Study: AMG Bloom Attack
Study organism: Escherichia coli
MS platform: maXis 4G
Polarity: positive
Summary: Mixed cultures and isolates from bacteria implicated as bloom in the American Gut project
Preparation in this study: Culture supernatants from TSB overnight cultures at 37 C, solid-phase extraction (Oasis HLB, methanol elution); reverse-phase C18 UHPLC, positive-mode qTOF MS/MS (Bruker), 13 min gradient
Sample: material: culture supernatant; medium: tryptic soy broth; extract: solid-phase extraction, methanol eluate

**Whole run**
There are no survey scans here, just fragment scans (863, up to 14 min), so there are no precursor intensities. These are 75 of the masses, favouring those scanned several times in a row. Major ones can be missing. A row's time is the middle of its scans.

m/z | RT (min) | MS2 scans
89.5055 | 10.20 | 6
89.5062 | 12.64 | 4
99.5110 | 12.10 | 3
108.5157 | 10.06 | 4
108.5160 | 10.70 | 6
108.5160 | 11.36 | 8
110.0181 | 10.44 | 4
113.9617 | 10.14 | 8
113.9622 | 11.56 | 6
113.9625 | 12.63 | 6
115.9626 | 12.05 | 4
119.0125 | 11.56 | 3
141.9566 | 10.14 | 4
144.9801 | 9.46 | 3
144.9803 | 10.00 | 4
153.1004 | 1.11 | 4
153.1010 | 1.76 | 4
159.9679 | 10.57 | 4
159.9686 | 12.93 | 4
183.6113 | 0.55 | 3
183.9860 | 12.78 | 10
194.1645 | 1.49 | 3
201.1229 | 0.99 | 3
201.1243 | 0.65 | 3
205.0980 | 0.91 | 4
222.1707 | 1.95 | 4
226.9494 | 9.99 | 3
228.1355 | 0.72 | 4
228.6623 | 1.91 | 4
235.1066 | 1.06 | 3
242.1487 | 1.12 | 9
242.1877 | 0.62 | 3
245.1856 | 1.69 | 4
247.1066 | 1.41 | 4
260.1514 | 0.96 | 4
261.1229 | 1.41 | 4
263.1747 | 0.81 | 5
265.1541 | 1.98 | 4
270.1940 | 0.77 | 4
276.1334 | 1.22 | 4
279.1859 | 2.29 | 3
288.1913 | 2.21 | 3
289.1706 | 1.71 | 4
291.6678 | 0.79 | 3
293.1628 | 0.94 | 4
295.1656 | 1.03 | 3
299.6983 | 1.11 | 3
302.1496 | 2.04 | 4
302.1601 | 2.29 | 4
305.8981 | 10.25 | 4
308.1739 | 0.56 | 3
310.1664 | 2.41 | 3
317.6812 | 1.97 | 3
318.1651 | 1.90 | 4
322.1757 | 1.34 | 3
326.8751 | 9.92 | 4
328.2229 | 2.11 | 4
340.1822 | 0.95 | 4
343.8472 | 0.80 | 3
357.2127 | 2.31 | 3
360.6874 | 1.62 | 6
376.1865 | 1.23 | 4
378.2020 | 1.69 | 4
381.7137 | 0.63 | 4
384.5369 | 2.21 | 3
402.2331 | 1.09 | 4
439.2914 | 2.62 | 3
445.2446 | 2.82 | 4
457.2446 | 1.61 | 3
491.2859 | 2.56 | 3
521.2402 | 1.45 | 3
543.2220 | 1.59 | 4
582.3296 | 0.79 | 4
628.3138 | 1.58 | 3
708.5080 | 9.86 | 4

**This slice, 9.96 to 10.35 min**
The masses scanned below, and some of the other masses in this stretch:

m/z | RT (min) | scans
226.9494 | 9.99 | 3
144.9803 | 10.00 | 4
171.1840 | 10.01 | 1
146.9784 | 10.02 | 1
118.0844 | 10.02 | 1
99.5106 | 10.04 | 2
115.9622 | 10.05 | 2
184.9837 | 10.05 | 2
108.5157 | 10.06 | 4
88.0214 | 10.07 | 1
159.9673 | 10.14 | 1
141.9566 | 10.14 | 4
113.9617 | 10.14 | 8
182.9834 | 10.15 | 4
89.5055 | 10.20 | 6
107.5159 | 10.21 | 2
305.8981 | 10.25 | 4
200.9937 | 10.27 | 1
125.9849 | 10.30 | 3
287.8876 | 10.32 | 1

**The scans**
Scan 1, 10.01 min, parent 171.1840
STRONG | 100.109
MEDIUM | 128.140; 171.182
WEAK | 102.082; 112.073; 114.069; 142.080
Ion formula C10H23N2+; adduct and structure open. This scan alone may not settle the call. Much of the strong signal is not assigned to this ion.

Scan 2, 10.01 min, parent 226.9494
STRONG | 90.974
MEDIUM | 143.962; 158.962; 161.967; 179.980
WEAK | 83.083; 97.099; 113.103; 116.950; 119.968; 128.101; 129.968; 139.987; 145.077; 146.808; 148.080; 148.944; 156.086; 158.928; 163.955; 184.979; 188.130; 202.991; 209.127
Likely salt cluster ion. This scan alone may not settle the call.

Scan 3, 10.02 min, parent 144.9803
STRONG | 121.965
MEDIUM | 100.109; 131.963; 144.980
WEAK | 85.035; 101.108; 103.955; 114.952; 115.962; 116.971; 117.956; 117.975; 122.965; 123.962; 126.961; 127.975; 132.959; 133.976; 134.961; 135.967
Likely inorganic or metal-containing ion.

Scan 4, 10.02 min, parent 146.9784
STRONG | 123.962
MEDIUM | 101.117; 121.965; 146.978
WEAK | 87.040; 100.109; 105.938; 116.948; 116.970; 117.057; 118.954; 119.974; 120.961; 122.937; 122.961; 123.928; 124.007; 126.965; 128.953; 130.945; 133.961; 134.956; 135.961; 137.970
Likely inorganic or metal-containing ion.

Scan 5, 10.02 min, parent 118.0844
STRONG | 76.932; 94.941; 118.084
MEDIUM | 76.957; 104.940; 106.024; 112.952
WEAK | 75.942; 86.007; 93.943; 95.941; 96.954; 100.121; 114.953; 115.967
Likely inorganic or metal-containing ion. This scan alone may not settle the call.

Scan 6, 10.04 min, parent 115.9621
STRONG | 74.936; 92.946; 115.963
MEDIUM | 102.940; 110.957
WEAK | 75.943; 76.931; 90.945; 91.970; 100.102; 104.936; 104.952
Likely inorganic or metal-containing ion.

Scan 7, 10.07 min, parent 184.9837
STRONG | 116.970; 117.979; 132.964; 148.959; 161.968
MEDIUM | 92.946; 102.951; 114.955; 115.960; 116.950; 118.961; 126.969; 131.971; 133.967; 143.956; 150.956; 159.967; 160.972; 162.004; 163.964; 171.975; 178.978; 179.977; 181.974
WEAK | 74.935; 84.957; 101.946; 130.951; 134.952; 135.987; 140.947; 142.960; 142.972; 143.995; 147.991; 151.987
Likely inorganic or metal-containing ion.

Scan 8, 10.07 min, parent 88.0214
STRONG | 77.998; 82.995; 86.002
Ion formula probably C3H6NS+. This scan alone may not settle the call.

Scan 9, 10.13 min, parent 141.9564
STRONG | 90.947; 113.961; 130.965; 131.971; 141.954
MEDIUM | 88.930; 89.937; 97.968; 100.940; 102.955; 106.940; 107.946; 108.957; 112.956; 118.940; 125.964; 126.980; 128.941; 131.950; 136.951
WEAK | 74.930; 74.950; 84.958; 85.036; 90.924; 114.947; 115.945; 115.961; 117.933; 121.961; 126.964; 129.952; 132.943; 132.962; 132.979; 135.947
Likely inorganic or metal-containing ion.

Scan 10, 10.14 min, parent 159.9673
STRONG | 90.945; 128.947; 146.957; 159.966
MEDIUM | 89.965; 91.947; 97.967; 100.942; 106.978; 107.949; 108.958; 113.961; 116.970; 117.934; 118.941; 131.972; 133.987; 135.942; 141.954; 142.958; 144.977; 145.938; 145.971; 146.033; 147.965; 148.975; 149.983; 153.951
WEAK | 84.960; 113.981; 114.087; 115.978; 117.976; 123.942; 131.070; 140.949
Likely inorganic or metal-containing ion. This scan alone may not settle the call.

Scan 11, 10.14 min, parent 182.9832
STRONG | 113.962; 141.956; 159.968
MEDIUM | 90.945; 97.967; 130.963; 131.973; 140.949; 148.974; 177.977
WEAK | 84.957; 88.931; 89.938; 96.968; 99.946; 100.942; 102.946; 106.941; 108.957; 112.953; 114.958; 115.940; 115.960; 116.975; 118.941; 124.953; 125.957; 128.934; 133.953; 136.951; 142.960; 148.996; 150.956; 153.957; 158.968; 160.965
Likely inorganic or metal-containing ion.

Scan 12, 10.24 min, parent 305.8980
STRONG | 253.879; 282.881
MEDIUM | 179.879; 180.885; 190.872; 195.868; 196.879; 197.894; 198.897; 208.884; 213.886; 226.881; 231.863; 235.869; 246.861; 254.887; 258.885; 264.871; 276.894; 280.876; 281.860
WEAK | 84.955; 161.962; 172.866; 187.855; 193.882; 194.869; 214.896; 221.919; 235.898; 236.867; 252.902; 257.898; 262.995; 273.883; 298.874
Likely inorganic or metal-containing ion. This scan alone may not settle the call.

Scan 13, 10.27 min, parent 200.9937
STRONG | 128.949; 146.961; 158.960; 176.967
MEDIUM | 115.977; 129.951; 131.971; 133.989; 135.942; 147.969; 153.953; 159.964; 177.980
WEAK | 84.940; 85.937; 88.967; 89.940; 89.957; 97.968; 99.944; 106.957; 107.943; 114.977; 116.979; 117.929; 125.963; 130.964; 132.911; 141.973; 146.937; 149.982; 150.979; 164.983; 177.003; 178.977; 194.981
Likely inorganic or metal-containing ion.

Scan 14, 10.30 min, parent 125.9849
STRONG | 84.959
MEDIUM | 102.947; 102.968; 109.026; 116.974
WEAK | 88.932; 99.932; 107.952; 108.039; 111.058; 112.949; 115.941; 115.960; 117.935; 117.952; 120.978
Likely inorganic or metal-containing ion. This scan alone may not settle the call.

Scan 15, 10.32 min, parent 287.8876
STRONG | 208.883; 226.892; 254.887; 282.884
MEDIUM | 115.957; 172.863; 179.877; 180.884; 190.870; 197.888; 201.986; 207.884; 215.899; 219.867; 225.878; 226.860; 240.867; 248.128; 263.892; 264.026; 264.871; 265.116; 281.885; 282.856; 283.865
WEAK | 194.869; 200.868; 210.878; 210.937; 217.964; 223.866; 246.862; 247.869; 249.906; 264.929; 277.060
Ion formula probably C5H4BrN3NaOS2+. Much of the strong signal is not assigned to this ion.

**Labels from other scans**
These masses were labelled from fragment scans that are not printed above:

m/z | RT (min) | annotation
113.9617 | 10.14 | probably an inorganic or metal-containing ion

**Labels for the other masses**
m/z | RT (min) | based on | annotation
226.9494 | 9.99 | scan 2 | probably a salt cluster ion
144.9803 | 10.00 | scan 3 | probably an inorganic or metal-containing ion
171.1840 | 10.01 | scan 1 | probably C10H23N2+ (the spectrum may be mixed)
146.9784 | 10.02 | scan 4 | probably an inorganic or metal-containing ion
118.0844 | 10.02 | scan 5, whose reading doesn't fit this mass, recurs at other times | unassigned (perhaps background, or a peak's tail)
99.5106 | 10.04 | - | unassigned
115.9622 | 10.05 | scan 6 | probably an inorganic or metal-containing ion
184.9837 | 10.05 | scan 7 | probably an inorganic or metal-containing ion
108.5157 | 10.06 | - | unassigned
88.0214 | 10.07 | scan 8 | tentatively C3H6NS+
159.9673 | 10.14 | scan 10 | probably an inorganic or metal-containing ion
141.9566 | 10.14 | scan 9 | probably an inorganic or metal-containing ion
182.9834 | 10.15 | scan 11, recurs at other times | probably an inorganic or metal-containing ion (perhaps background, or a peak's tail)
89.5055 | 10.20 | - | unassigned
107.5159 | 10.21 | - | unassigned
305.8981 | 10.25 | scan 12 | probably an inorganic or metal-containing ion
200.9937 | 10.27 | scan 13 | probably an inorganic or metal-containing ion
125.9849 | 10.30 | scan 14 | probably an inorganic or metal-containing ion
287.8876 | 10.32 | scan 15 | tentatively C5H4BrN3NaOS2+ (the spectrum may be mixed)